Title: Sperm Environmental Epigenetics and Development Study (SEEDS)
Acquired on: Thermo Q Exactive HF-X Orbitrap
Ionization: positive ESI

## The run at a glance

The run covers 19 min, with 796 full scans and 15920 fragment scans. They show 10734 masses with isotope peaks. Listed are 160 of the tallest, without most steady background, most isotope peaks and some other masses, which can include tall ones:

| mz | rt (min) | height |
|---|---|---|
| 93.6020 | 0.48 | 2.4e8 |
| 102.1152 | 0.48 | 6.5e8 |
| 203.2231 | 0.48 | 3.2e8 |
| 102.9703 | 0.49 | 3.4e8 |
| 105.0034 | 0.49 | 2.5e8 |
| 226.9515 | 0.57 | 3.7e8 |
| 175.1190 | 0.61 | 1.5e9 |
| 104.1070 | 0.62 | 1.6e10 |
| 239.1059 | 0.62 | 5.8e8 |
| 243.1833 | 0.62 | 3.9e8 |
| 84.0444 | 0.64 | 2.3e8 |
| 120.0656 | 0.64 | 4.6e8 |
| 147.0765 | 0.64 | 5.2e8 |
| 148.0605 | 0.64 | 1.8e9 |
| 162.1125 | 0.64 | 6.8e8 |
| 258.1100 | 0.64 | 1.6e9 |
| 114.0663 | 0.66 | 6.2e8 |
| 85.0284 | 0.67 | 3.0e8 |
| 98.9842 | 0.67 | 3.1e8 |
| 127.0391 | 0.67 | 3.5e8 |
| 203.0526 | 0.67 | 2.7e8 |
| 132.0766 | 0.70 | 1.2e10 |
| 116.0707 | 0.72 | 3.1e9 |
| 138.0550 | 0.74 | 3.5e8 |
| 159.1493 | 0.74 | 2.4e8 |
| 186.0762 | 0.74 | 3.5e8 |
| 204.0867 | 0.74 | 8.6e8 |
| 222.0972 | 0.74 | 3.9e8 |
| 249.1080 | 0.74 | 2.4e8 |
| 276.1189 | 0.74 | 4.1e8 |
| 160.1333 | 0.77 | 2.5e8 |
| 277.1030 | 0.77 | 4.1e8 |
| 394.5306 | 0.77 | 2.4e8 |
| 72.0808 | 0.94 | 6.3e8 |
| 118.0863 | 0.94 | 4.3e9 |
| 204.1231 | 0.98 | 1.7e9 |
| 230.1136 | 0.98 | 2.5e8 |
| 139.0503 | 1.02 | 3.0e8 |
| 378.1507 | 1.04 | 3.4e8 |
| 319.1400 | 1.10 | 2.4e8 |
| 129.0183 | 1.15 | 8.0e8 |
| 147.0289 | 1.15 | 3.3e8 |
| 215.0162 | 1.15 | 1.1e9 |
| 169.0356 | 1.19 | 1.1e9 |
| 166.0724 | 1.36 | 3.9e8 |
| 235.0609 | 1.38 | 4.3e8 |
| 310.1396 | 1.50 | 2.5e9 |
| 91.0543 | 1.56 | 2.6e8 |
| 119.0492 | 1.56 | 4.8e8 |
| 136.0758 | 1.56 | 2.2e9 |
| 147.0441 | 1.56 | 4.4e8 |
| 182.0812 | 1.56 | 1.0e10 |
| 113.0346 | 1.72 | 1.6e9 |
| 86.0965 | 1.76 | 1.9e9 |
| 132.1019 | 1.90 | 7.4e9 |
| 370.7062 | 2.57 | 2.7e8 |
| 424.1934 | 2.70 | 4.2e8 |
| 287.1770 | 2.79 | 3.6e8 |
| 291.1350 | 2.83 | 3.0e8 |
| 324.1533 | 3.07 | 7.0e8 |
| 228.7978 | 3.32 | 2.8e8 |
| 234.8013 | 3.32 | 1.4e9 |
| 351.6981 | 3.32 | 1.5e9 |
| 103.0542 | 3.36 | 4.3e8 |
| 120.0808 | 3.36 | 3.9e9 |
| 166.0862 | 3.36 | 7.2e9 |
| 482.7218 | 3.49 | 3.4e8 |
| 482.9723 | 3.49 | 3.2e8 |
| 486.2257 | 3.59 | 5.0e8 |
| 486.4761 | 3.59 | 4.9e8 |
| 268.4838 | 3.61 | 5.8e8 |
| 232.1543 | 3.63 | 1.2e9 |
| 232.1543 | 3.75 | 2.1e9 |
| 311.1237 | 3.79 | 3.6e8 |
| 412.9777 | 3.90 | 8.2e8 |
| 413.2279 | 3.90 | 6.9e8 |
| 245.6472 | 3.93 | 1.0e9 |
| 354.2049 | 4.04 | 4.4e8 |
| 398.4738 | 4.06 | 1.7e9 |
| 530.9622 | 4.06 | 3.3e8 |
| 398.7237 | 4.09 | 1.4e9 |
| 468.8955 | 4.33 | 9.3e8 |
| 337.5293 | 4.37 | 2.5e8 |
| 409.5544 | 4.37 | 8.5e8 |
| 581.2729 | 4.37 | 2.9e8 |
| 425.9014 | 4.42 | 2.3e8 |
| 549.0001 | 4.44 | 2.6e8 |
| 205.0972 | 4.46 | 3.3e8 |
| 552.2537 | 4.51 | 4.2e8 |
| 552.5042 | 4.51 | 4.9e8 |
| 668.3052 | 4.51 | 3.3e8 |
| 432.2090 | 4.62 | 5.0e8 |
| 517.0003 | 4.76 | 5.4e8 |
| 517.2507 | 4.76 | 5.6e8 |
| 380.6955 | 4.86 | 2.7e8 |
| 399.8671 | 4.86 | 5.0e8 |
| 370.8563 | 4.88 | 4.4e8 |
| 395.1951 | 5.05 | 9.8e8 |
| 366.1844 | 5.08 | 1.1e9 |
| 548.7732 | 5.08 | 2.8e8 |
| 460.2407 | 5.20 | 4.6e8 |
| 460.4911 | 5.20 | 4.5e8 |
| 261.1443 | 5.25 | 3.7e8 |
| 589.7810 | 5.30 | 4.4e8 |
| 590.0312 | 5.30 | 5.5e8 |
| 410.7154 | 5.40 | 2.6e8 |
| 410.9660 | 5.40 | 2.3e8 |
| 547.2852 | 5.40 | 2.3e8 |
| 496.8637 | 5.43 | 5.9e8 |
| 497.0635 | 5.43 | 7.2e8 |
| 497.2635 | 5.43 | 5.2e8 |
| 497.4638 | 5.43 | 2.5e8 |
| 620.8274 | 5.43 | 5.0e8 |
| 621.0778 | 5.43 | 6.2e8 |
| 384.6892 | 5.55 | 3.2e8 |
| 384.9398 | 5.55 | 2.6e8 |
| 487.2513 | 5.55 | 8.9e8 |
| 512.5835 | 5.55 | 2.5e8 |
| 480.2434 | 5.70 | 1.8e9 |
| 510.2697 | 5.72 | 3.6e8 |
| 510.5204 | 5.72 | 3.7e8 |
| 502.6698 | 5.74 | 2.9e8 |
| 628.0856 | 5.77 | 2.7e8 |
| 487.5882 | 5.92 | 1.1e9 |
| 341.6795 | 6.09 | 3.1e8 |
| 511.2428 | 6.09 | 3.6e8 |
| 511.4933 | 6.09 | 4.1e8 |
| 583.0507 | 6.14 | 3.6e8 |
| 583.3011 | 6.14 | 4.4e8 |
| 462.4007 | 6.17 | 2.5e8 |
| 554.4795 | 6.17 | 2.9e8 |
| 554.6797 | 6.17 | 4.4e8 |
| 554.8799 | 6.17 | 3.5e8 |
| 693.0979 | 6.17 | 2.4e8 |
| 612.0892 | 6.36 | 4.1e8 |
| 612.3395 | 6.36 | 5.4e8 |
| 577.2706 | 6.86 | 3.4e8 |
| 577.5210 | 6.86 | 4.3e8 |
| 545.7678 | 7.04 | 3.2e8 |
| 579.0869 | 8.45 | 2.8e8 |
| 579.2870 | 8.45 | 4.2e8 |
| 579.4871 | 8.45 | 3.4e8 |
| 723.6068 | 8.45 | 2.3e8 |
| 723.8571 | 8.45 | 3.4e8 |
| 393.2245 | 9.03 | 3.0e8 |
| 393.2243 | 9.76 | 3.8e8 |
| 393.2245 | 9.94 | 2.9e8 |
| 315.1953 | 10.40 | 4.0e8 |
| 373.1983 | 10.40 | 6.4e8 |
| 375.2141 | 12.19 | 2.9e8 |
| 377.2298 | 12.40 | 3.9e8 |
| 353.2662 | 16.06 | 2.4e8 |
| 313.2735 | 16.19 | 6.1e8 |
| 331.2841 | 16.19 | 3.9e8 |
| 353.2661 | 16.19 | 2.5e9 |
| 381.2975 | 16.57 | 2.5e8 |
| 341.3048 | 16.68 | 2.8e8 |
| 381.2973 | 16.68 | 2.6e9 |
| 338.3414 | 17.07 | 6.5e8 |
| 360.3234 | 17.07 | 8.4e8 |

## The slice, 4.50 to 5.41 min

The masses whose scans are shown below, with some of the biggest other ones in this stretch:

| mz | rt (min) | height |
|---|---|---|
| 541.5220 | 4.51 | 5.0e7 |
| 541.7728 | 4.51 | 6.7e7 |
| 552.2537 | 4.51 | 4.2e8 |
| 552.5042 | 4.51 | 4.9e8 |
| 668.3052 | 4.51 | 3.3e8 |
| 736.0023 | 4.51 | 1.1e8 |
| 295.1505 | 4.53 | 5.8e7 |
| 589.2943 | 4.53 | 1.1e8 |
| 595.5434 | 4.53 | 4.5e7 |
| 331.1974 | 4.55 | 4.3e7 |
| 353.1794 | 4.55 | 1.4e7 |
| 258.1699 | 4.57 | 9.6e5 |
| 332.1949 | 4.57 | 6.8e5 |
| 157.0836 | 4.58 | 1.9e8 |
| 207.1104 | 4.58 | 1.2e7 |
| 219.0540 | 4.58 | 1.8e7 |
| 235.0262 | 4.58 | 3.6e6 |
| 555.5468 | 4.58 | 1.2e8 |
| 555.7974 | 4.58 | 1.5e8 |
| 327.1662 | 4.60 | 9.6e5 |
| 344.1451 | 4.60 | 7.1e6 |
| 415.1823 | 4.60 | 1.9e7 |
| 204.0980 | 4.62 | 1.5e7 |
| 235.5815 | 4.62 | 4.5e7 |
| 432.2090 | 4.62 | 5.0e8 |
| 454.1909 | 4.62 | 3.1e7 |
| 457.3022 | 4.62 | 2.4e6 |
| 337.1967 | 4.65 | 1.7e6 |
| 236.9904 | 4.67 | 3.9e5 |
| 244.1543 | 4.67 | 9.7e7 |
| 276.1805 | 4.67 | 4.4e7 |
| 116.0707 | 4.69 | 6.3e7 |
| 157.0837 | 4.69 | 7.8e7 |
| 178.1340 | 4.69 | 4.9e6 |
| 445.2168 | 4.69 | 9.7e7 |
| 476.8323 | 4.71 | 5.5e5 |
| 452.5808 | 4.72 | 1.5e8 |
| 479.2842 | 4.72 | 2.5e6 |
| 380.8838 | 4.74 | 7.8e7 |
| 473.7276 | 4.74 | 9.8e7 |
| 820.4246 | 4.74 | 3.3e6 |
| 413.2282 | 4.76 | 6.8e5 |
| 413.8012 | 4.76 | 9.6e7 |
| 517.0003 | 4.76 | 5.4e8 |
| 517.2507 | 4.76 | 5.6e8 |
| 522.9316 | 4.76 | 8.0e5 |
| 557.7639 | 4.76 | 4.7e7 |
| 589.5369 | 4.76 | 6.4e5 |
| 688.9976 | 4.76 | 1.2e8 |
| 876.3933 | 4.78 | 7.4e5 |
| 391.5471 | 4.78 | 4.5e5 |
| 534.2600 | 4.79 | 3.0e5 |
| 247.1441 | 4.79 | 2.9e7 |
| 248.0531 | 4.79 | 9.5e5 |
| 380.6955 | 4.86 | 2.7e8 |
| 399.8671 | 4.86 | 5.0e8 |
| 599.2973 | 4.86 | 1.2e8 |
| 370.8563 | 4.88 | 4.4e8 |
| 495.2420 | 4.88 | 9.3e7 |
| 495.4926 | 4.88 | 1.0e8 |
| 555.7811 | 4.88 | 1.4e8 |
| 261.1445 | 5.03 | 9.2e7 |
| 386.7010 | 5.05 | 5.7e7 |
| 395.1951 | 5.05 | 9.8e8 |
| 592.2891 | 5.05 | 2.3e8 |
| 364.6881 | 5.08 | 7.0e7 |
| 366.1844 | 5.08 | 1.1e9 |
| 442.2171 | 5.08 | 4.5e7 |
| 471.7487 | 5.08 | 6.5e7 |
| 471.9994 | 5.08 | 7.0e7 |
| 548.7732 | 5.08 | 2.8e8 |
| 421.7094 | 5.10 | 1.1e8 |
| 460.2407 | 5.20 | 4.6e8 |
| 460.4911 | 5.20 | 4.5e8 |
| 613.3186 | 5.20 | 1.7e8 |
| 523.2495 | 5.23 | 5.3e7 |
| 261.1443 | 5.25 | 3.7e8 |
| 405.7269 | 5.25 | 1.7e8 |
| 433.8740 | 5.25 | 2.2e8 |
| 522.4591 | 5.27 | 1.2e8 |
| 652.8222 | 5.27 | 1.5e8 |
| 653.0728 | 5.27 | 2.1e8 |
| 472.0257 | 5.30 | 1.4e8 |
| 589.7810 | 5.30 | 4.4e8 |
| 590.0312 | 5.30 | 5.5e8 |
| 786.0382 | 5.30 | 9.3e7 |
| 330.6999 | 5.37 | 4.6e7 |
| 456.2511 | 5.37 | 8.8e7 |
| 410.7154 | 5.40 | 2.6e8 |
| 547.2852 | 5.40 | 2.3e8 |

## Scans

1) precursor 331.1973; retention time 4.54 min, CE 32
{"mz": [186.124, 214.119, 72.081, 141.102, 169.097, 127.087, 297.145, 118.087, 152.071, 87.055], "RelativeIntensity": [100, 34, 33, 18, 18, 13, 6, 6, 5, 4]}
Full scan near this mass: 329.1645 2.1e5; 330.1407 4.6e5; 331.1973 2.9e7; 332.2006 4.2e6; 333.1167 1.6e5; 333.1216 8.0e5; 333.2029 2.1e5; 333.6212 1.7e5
Tentatively Asn-Val-Val, CC(C)C(NC(=O)C(NC(=O)C(N)CC(N)=O)C(C)C)C(=O)O or a related isomer (C14H26N4O5, [M+H]+). Estimated probability 0.53. Class: Polypeptides.
Fragment ions:
- m/z 214.119 C9H16N3O3+
- m/z 186.124 C8H16N3O2+
- m/z 169.097 C8H13N2O2+
- m/z 152.071 C8H10NO2+
- m/z 141.102 C7H13N2O+
- m/z 127.087 C6H11N2O+
- m/z 118.087 C5H12NO2+
- m/z 87.055 C3H7N2O+
- m/z 72.081 C4H10N+

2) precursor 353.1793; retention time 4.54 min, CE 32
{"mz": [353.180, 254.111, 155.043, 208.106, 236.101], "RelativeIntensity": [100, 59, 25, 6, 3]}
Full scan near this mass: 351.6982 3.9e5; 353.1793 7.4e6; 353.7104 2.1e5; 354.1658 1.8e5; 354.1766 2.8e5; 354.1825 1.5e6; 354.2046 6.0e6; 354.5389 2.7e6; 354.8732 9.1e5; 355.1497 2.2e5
Elutes with scan 1, and together they fit one molecule, C14H26N4O5, as [M+H]+ there and [M+Na]+ here. Tentatively Asn-Val-Val, CC(C)C(NC(=O)C(NC(=O)C(N)CC(N)=O)C(C)C)C(=O)O or a related isomer (C14H26N4O5, [M+Na]+). Estimated probability 0.68. Class: Polypeptides.
Fragment ions:
- m/z 353.180 C14H26N4NaO5+ precursor
- m/z 254.111 C9H17N3NaO4+
- m/z 236.101 C9H15N3NaO3+
- m/z 208.106 C8H15N3NaO2+
- m/z 155.043 C4H8N2NaO3+

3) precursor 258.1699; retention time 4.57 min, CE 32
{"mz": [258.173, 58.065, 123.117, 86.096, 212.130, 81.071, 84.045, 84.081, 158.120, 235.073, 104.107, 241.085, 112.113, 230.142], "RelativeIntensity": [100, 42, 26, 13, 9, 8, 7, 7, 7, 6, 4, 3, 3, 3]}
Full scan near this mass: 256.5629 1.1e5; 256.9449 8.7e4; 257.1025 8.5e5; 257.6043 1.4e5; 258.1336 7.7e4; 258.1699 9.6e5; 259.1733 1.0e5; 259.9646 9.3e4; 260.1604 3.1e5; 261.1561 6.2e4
Ranked ion formulas (unconfirmed): C13H24NO4+, score 0.76. If C13H24NO4+: fragment formulas: 123.117 C9H15+, 112.113 C7H14N+, 104.107 C5H14NO+, 86.096 C5H12N+, 84.081 C5H10N+, 84.045 C4H6NO+, 81.071 C6H9+, 58.065 C3H8N+.

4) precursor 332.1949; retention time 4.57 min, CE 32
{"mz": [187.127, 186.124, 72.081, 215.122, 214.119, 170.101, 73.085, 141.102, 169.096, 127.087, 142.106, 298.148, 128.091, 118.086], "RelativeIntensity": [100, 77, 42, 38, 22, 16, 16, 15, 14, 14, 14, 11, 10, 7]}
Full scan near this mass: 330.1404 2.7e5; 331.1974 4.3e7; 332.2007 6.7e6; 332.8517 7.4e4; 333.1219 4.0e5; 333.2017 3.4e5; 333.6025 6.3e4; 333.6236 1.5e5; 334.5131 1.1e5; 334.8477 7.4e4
By mass alone: 141.102 C7H13N2O+, 127.087 C6H11N2O+, 118.086 C5H12NO2+, 72.081 C4H10N+. The spectrum may be mixed.

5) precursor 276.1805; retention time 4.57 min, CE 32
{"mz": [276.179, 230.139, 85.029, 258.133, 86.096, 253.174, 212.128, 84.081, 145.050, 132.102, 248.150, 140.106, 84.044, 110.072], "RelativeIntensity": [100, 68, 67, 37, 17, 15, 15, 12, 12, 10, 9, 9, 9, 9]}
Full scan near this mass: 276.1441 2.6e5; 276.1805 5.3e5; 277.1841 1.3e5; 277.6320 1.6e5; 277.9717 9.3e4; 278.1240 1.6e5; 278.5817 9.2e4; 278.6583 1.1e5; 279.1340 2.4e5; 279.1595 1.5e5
Lipid: CAR 6:0;O (C13H25NO5, [M+H]+). The places of the oxygens and of any double bond are not determined.
Fragment ions:
- m/z 276.179 C13H26NO5+ precursor
- m/z 248.150 C11H22NO5+
- m/z 230.139 C11H20NO4+
- m/z 212.128 C11H18NO3+
- m/z 145.050 C6H9O4+
- m/z 140.106 C8H14NO+
- m/z 132.102 C6H14NO2+
- m/z 86.096 C5H12N+
- m/z 85.029 C4H5O2+
- m/z 84.081 C5H10N+
- m/z 84.044 C4H6NO+

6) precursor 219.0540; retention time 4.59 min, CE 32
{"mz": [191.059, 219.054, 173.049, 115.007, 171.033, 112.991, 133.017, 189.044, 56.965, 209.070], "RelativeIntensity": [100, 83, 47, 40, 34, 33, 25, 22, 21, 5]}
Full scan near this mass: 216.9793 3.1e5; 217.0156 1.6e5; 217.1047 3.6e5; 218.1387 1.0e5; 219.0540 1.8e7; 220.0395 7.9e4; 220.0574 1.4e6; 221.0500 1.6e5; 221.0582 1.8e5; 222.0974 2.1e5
Reads as calcium adduct ion (CaC7H15O5+). Estimated probability 0.96.

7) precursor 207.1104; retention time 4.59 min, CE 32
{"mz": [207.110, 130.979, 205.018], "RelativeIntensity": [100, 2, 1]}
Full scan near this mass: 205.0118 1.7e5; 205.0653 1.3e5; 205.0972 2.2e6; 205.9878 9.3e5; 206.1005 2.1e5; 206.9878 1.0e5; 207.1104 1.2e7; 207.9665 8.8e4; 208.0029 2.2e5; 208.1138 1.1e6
Ion formula C9H16N2NaO2+; adduct and structure open. Another ion of the same compound would help confirm this.

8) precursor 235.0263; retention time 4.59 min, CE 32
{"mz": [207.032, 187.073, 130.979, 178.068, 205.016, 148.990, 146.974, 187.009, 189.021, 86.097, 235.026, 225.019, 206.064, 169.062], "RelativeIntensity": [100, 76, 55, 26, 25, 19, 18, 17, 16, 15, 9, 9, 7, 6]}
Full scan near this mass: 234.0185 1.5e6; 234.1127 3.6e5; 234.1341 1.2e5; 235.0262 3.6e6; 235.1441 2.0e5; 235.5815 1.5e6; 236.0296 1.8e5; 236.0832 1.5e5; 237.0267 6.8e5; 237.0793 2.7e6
Mass differences fit CO to 207.032, CH2O to 205.016, CH2O2 to 189.021.

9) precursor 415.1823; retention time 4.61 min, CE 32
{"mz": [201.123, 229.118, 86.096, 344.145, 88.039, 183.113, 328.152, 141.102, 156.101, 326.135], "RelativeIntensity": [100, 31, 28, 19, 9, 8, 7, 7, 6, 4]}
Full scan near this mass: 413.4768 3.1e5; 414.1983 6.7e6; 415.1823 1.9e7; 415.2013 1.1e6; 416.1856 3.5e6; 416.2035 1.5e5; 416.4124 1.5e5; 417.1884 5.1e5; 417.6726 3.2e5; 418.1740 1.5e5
Ion formula probably C17H27N4O8+. Estimated probability 0.60.
Ranked candidates:
- 0.05 CC(C)CC1NC(=O)C(CC(=O)O)NC(=O)C(C)NC(=O)C(CC(=O)O)NC1=O as [M+H]+ (in silico)
- 0.03 CC(C)CC(NC(=O)C(N)CC(=O)O)C(=O)NC(CC(=O)O)C(=O)NC(C)C(=O)O as [M+H-H2O]+ (in silico)
- 0.03 CC(C)CC1NC(=O)C(CC(=O)O)NC(=O)C(CC(=O)O)NC(=O)C(C)NC1=O as [M+H]+ (in silico)
- 0.89 other
Fragment ions:
- m/z 344.145 C14H22N3O7+
- m/z 326.135 C14H20N3O6+
- m/z 229.118 C10H17N2O4+
- m/z 201.123 C9H17N2O3+
- m/z 183.113 C9H15N2O2+
- m/z 156.101 C8H14NO2+
- m/z 141.102 C7H13N2O+
- m/z 88.039 C3H6NO2+
- m/z 86.096 C5H12N+

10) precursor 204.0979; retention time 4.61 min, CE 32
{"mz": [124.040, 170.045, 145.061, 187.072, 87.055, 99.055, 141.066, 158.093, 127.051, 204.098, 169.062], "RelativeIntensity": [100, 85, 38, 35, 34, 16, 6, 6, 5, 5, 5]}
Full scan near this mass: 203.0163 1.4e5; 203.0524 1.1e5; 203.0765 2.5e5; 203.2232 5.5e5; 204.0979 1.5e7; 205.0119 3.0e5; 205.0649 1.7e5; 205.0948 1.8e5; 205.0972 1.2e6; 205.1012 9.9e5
Tentatively Asn-Ala, CC(NC(=O)C(N)CC(N)=O)C(=O)O or a related isomer (C7H13N3O4, [M+H]+). Estimated probability 0.52. Class: Carboxylic acids and derivatives.
Ranked candidates for C7H13N3O4 [M+H]+:
- 0.44 Asn-Ala, CC(NC(=O)C(N)CC(N)=O)C(=O)O
- 0.56 other
Fragment ions:
- m/z 204.098 C7H14N3O4+ precursor
- m/z 187.072 C7H11N2O4+
- m/z 169.062 C7H9N2O3+
- m/z 158.093 C6H12N3O2+
- m/z 145.061 C5H9N2O3+
- m/z 141.066 C6H9N2O2+
- m/z 127.051 C5H7N2O2+
- m/z 124.040 C6H6NO2+
- m/z 99.055 C4H7N2O+
- m/z 87.055 C3H7N2O+

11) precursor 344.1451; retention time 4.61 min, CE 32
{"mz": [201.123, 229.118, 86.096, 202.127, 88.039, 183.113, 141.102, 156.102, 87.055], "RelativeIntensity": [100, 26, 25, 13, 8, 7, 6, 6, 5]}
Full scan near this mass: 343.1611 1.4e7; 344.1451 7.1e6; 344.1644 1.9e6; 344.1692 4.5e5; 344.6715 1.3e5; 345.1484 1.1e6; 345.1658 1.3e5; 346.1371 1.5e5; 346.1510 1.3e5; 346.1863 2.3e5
Comes out with scan 9, which has this ion among its fragments, so it may be a piece broken off in the ion source. Going by this scan only: Ion C14H22N3O7+, likely [M+H-H2O]+ of C14H23N3O8; structure open. Estimated probability 0.81.
Ranked candidates for C14H23N3O8 [M+H-H2O]+:
- 0.19 Asp-Leu-Asp, CC(C)CC(NC(=O)C(N)CC(=O)O)C(=O)NC(CC(=O)O)C(=O)O
- 0.81 other
Fragment ions:
- m/z 229.118 C10H17N2O4+
- m/z 201.123 C9H17N2O3+
- m/z 183.113 C9H15N2O2+
- m/z 156.102 C8H14NO2+
- m/z 141.102 C7H13N2O+
- m/z 88.039 C3H6NO2+
- m/z 87.055 C3H7N2O+
- m/z 86.096 C5H12N+

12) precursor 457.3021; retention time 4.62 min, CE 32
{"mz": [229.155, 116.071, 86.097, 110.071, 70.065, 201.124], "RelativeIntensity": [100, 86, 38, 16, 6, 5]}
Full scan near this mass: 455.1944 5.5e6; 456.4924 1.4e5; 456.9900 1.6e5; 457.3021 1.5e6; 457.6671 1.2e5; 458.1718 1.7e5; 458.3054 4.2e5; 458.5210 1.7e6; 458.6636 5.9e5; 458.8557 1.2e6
Ion formula C22H41N4O6+; adduct and structure open. Estimated probability 0.99. Class: Carboxylic acids and derivatives.
Fragment ions:
- m/z 229.155 C11H21N2O3+
- m/z 201.124 C9H17N2O3+
- m/z 116.071 C5H10NO2+
- m/z 110.071 C5H8N3+
- m/z 86.097 C5H12N+
- m/z 70.065 C4H8N+

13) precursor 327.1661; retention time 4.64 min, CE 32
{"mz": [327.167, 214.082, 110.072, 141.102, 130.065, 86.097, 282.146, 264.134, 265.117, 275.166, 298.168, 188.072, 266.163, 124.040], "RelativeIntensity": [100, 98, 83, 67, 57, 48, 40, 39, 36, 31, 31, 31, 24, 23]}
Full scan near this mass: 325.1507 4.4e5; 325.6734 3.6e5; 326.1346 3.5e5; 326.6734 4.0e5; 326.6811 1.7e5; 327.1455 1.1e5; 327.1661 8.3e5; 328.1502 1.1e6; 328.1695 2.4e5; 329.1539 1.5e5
Ion formula C14H23N4O5+; adduct and structure open. This scan alone may not settle the call. Estimated probability 0.97.
Fragment ions:
- m/z 327.167 C14H23N4O5+ precursor
- m/z 282.146 C13H20N3O4+
- m/z 264.134 C13H18N3O3+
- m/z 214.082 C8H12N3O4+
- m/z 188.072 C11H10NO2+
- m/z 141.102 C7H13N2O+
- m/z 130.065 C9H8N+
- m/z 124.040 C6H6NO2+
- m/z 110.072 C5H8N3+
- m/z 86.097 C5H12N+

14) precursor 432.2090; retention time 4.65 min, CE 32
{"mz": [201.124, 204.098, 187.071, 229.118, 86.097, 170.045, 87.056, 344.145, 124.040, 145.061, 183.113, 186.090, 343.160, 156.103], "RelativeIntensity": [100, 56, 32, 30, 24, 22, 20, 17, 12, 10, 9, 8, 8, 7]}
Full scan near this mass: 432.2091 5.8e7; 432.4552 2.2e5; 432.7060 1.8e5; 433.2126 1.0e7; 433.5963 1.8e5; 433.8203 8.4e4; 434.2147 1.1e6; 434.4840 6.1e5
Ion C17H30N5O8+, likely [M+H]+ of C17H29N5O8; structure open. Estimated probability 1.00. Class: Polypeptides.
Fragment ions:
- m/z 344.145 C14H22N3O7+
- m/z 229.118 C10H17N2O4+
- m/z 204.098 C7H14N3O4+
- m/z 201.124 C9H17N2O3+
- m/z 187.071 C7H11N2O4+
- m/z 183.113 C9H15N2O2+
- m/z 170.045 C7H8NO4+
- m/z 145.061 C5H9N2O3+
- m/z 124.040 C6H6NO2+
- m/z 87.056 C3H7N2O+
- m/z 86.097 C5H12N+

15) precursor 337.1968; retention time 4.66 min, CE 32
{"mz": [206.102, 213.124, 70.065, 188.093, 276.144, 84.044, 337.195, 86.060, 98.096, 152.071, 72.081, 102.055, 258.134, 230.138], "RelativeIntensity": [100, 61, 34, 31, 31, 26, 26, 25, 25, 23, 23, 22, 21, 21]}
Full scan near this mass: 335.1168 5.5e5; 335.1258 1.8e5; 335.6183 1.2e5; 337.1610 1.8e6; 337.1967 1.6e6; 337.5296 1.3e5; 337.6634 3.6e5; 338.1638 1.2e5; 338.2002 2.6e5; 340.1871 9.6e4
By mass alone: 102.055 C4H8NO2+, 98.096 C6H12N+, 86.060 C4H8NO+, 84.044 C4H6NO+, 72.081 C4H10N+, 70.065 C4H8N+. Ranked ion formulas (unconfirmed): C14H29N2O7+, score 0.24. The spectrum may be mixed.

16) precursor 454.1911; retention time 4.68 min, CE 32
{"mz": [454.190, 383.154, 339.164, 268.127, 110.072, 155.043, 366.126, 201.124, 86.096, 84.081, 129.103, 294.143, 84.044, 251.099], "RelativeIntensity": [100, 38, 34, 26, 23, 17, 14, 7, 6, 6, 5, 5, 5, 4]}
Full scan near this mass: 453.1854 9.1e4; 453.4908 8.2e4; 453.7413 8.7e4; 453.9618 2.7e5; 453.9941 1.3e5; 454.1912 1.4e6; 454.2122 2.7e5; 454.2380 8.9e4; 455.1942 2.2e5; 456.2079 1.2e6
Elutes with scan 14, and together they fit one molecule, C17H29N5O8, as [M+H]+ there and [M+Na]+ here. So this ion is probably C17H29N5NaO8+.
Fragment ions:
- m/z 454.190 C17H29N5NaO8+ precursor
- m/z 383.154 C14H24N4NaO7+
- m/z 366.126 C14H21N3NaO7+
- m/z 339.164 C13H24N4NaO5+
- m/z 294.143 C12H21N3NaO4+
- m/z 268.127 C10H19N3NaO4+
- m/z 251.099 C7H15N4O6+
- m/z 155.043 C4H8N2NaO3+
- m/z 129.103 C6H13N2O+
- m/z 110.072 C5H8N3+
- m/z 86.096 C5H12N+
- m/z 84.081 C5H10N+
- m/z 84.044 C4H6NO+

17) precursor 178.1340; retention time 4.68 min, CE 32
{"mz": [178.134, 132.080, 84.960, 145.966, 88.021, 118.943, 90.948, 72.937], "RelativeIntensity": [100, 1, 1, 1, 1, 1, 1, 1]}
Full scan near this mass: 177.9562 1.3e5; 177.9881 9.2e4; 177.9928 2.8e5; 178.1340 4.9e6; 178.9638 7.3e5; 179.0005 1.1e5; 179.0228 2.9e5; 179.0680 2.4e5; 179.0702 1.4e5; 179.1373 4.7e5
Ion C10H16N3+, likely [M+H]+ of C10H15N3; structure open.

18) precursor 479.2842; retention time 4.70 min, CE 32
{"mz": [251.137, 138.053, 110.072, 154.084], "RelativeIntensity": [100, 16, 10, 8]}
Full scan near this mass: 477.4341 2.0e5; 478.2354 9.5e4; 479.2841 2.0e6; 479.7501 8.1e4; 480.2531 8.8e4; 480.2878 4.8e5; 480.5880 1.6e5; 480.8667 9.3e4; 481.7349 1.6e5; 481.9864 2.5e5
Ion formula C22H40N4NaO6+; adduct and structure open. Estimated probability 0.97. Class: Carboxylic acids and derivatives.
Fragment ions:
- m/z 251.137 C11H20N2NaO3+
- m/z 154.084 C6H13NNaO2+
- m/z 138.053 C5H9NNaO2+
- m/z 110.072 C5H8N3+

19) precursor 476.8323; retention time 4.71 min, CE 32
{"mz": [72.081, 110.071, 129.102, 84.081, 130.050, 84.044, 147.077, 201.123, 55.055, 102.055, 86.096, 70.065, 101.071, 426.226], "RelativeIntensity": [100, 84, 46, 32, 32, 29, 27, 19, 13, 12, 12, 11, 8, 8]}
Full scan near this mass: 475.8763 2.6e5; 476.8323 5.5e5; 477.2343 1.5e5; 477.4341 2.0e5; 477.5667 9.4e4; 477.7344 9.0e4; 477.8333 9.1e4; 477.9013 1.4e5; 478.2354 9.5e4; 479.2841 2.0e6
By mass alone: 147.077 C5H11N2O3+, 130.050 C5H8NO3+, 129.102 C6H13N2O+, 110.071 C5H8N3+, 102.055 C4H8NO2+, 101.071 C4H9N2O+, 86.096 C5H12N+, 84.081 C5H10N+, 84.044 C4H6NO+, 72.081 C4H10N+, 70.065 C4H8N+, 55.055 C4H7+.

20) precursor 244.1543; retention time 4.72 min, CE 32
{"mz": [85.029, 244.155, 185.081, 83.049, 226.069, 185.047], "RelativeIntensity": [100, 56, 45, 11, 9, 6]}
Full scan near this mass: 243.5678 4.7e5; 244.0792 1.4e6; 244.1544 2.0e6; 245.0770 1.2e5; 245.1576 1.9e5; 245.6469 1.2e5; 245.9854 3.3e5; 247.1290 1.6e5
Ion formula C12H22NO4+; adduct and structure open. Estimated probability 1.00. Class: Fatty Acyls.
Fragment ions:
- m/z 244.155 C12H22NO4+ precursor
- m/z 185.081 C9H13O4+
- m/z 85.029 C4H5O2+
- m/z 83.049 C5H7O+

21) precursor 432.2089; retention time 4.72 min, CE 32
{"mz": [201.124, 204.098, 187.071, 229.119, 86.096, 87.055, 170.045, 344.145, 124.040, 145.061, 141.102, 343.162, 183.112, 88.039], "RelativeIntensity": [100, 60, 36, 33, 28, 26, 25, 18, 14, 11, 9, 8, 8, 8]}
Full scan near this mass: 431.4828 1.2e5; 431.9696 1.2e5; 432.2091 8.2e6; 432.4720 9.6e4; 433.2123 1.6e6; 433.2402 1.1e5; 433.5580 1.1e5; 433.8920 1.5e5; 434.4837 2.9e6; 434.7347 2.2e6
Ion C17H30N5O8+, likely [M+H]+ of C17H29N5O8; structure open. Estimated probability 1.00. Class: Polypeptides.
Fragment ions:
- m/z 344.145 C14H22N3O7+
- m/z 343.162 C14H23N4O6+
- m/z 229.119 C10H17N2O4+
- m/z 204.098 C7H14N3O4+
- m/z 201.124 C9H17N2O3+
- m/z 187.071 C7H11N2O4+
- m/z 183.112 C9H15N2O2+
- m/z 170.045 C7H8NO4+
- m/z 145.061 C5H9N2O3+
- m/z 141.102 C7H13N2O+
- m/z 124.040 C6H6NO2+
- m/z 88.039 C3H6NO2+
- m/z 87.055 C3H7N2O+
- m/z 86.096 C5H12N+

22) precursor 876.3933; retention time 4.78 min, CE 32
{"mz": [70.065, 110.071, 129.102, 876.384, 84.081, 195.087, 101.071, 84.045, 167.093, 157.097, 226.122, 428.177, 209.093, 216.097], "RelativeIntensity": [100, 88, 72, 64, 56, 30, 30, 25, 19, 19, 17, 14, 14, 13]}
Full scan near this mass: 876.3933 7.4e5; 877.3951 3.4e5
By mass alone: 167.093 C7H11N4O+, 157.097 C7H13N2O2+, 129.102 C6H13N2O+, 110.071 C5H8N3+, 101.071 C4H9N2O+, 84.081 C5H10N+, 84.045 C4H6NO+, 70.065 C4H8N+.

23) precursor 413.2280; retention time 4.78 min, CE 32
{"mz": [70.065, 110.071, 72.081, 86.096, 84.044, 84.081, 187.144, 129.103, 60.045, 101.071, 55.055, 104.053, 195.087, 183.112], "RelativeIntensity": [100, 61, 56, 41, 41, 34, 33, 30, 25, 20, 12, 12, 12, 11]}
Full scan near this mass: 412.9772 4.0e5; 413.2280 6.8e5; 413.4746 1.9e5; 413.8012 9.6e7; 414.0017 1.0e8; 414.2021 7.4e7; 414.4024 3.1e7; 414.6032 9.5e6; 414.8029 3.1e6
By mass alone: 129.103 C6H13N2O+, 110.071 C5H8N3+, 101.071 C4H9N2O+, 86.096 C5H12N+, 84.081 C5H10N+, 84.044 C4H6NO+, 72.081 C4H10N+, 70.065 C4H8N+, 60.045 C2H6NO+, 55.055 C4H7+. The spectrum may be mixed.

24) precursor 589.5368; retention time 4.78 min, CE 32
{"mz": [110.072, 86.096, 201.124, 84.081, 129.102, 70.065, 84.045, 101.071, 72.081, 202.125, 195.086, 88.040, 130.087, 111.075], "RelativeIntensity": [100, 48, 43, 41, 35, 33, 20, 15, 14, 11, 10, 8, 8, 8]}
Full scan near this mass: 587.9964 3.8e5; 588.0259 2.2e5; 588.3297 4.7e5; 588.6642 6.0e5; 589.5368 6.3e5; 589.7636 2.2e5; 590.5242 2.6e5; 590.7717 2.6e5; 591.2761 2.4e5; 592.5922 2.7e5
By mass alone: 130.087 C6H12NO2+, 129.102 C6H13N2O+, 110.072 C5H8N3+, 101.071 C4H9N2O+, 88.040 C3H6NO2+, 86.096 C5H12N+, 84.081 C5H10N+, 84.045 C4H6NO+, 72.081 C4H10N+, 70.065 C4H8N+.

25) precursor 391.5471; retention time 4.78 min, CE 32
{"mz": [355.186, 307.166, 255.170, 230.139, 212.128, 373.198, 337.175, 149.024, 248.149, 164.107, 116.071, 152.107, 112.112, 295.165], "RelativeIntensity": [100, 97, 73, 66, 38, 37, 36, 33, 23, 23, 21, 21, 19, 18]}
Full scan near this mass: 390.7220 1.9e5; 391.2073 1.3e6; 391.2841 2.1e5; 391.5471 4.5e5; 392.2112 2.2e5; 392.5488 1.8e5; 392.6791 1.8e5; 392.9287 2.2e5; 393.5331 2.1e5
By mass alone: 164.107 C10H14NO+, 116.071 C5H10NO2+, 112.112 C7H14N+. The spectrum may be mixed.

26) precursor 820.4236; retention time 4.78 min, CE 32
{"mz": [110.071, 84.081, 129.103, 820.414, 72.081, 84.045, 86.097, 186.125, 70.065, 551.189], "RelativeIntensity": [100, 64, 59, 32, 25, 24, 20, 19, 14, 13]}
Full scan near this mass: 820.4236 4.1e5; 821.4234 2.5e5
By mass alone: 129.103 C6H13N2O+, 110.071 C5H8N3+, 86.097 C5H12N+, 84.081 C5H10N+, 84.045 C4H6NO+, 72.081 C4H10N+, 70.065 C4H8N+.

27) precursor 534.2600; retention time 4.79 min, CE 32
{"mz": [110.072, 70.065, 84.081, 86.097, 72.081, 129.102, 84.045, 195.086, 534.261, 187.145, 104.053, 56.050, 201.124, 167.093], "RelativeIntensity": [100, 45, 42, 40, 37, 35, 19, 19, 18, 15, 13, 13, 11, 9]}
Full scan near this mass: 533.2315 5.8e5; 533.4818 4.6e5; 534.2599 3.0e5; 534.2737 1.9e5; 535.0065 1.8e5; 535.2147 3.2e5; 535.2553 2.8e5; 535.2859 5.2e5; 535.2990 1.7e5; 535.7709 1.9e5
By mass alone: 167.093 C7H11N4O+, 129.102 C6H13N2O+, 110.072 C5H8N3+, 86.097 C5H12N+, 84.081 C5H10N+, 84.045 C4H6NO+, 72.081 C4H10N+, 70.065 C4H8N+, 56.050 C3H6N+. The spectrum may be mixed.

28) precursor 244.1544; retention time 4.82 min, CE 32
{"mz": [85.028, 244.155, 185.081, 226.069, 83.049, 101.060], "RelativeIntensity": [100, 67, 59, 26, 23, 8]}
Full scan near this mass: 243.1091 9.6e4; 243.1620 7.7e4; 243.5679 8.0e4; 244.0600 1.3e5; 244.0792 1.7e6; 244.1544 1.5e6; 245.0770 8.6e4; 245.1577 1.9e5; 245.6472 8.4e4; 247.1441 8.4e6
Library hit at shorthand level: CAR 5:1 | C12H22NO4 | [M]+. (acylcarnitine).
Fragment ions:
- m/z 244.155 C12H22NO4+ precursor
- m/z 185.081 C9H13O4+
- m/z 101.060 C5H9O2+
- m/z 85.028 C4H5O2+
- m/z 83.049 C5H7O+

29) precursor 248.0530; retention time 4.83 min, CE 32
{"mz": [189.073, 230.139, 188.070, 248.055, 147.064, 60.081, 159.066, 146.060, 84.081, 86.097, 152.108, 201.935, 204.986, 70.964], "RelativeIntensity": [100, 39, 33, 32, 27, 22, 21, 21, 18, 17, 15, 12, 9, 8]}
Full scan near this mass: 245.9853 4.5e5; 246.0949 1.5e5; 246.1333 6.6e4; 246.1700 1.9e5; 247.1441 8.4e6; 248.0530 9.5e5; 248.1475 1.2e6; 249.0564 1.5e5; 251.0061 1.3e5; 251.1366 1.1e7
By mass alone: 60.081 C3H10N+. The spectrum may be mixed.

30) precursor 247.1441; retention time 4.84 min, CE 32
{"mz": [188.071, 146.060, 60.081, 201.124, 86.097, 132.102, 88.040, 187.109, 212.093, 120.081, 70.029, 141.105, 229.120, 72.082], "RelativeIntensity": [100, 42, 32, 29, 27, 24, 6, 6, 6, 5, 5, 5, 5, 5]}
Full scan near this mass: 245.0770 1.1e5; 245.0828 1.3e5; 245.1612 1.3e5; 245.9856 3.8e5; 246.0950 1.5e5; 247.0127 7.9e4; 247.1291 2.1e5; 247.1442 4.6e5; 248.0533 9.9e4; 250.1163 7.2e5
Ion formula C14H19N2O2+; adduct and structure open. Estimated probability 0.99.
Fragment ions:
- m/z 188.071 C11H10NO2+
- m/z 146.060 C9H8NO+
- m/z 132.102 C6H14NO2+
- m/z 120.081 C8H10N+
- m/z 88.040 C3H6NO2+
- m/z 86.097 C5H12N+
- m/z 72.082 C4H10N+
- m/z 70.029 C3H4NO+
- m/z 60.081 C3H10N+

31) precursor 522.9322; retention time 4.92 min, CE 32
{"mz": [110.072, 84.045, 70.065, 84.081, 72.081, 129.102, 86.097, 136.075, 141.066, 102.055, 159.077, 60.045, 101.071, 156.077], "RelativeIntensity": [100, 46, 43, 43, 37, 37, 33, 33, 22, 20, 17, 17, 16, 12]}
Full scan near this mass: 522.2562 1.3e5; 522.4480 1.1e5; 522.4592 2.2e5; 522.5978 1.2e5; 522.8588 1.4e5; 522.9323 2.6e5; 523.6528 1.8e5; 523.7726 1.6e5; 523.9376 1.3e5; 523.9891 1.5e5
By mass alone: 159.077 C6H11N2O3+, 156.077 C6H10N3O2+, 141.066 C6H9N2O2+, 129.102 C6H13N2O+, 110.072 C5H8N3+, 102.055 C4H8NO2+, 101.071 C4H9N2O+, 86.097 C5H12N+, 84.081 C5H10N+, 84.045 C4H6NO+, 72.081 C4H10N+, 70.065 C4H8N+, 60.045 C2H6NO+. The spectrum may be mixed.

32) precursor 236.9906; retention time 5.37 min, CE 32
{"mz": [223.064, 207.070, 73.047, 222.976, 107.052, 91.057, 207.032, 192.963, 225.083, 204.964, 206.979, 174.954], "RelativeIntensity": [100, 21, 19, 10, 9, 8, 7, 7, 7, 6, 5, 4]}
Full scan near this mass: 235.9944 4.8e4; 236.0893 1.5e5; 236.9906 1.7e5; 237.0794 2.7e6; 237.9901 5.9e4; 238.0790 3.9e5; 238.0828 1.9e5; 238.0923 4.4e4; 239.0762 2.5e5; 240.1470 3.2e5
Likely siloxane background ion. Estimated probability 0.95. The spectrum may be mixed.

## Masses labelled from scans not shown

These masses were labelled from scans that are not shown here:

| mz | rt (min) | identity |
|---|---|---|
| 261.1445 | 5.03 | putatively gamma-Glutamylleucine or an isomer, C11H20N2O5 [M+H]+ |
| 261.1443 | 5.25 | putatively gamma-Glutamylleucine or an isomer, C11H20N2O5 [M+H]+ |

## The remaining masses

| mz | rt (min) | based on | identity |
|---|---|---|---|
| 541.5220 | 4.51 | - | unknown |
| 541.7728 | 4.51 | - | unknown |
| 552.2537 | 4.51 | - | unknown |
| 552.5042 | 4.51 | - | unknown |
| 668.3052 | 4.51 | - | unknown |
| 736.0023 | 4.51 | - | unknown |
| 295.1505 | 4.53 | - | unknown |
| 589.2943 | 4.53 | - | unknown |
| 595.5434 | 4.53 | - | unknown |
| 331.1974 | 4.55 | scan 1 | tentatively Asn-Val-Val or an isomer, C14H26N4O5 [M+H]+ |
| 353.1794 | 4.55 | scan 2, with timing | probably [M+Na]+ of the molecule that gives 331.1974 (tentatively Asn-Val-Val or an isomer) |
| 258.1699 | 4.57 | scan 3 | unknown |
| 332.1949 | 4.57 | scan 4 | unknown |
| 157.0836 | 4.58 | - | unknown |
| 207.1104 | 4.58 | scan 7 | probably C9H16N2NaO2+ |
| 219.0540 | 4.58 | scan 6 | probably a calcium adduct ion |
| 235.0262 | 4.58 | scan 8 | unknown |
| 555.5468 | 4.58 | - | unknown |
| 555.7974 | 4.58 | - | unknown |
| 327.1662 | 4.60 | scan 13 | probably C14H23N4O5+ |
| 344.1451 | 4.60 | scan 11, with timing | C14H22N3O7+, probably an in-source fragment of the molecule that gives 432.2090 (C17H29N5O8) |
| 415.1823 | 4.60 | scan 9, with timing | probably [M+H-NH3]+ of the molecule that gives 432.2090 (C17H29N5O8) |
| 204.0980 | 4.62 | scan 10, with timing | tentatively Asn-Ala or an isomer, C7H13N3O4 [M+H]+, though it may just be an in-source fragment of the molecule that gives 432.2090 (C17H29N5O8) |
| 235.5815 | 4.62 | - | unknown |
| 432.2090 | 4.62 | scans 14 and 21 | probably C17H29N5O8 [M+H]+ |
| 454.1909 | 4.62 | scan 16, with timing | probably [M+Na]+ of the molecule that gives 432.2090 (C17H29N5O8) |
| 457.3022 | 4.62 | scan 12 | C22H41N4O6+ |
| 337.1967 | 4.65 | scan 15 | unknown |
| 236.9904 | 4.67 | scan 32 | probably a siloxane background ion |
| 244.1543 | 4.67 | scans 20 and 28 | putatively CAR 5:1, C12H22NO4 [M]+ |
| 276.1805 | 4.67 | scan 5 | CAR 6:0;O, C13H25NO5 [M+H]+ |
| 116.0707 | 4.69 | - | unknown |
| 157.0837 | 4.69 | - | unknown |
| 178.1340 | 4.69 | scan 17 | probably C10H15N3 [M+H]+ |
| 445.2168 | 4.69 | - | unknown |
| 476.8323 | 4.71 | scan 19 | unknown |
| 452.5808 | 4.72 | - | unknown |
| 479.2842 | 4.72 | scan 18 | C22H40N4NaO6+ |
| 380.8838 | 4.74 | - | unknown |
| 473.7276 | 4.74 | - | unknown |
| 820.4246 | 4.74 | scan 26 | unknown |
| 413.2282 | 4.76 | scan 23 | unknown |
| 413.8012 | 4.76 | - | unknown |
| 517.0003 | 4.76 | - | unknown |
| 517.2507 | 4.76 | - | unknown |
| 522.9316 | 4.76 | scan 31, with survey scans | probably an isotope peak of 522.5966 |
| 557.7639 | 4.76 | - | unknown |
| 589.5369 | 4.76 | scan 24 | unknown |
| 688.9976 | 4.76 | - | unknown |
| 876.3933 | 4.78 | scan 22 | unknown |
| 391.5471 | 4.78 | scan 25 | unknown |
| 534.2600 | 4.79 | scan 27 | unknown |
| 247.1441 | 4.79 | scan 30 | C14H19N2O2+ |
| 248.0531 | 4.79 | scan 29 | unknown |
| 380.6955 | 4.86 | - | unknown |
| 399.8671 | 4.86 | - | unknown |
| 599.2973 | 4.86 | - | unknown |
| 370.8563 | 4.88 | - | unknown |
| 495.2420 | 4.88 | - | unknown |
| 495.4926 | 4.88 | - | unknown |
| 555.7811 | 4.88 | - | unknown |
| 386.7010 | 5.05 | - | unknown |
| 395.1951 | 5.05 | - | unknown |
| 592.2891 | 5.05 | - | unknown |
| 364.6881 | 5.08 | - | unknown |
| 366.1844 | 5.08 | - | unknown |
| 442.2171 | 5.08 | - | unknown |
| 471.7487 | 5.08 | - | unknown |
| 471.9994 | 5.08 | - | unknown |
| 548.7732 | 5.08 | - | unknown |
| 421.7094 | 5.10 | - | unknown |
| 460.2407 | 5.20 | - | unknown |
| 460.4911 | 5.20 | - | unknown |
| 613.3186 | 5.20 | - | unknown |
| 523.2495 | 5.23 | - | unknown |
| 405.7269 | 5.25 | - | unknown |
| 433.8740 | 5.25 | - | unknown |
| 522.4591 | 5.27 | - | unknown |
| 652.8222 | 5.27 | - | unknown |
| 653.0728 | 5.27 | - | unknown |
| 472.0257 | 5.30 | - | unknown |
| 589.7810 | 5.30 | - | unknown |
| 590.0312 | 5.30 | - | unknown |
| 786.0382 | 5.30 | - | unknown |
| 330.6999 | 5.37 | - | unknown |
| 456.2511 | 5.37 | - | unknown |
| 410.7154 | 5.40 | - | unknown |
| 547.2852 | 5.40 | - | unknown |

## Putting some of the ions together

- At 4.55 min, 2 masses probably come from one molecule, tentatively Asn-Val-Val or an isomer (C14H26N4O5): 331.1974 [M+H]+ and 353.1794 [M+Na]+.
- At 4.62 min, 4 masses probably come from one molecule, C17H29N5O8: 432.2090 [M+H]+, 454.1909 [M+Na]+, 415.1823 [M+H-NH3]+ and 344.1451 fragment.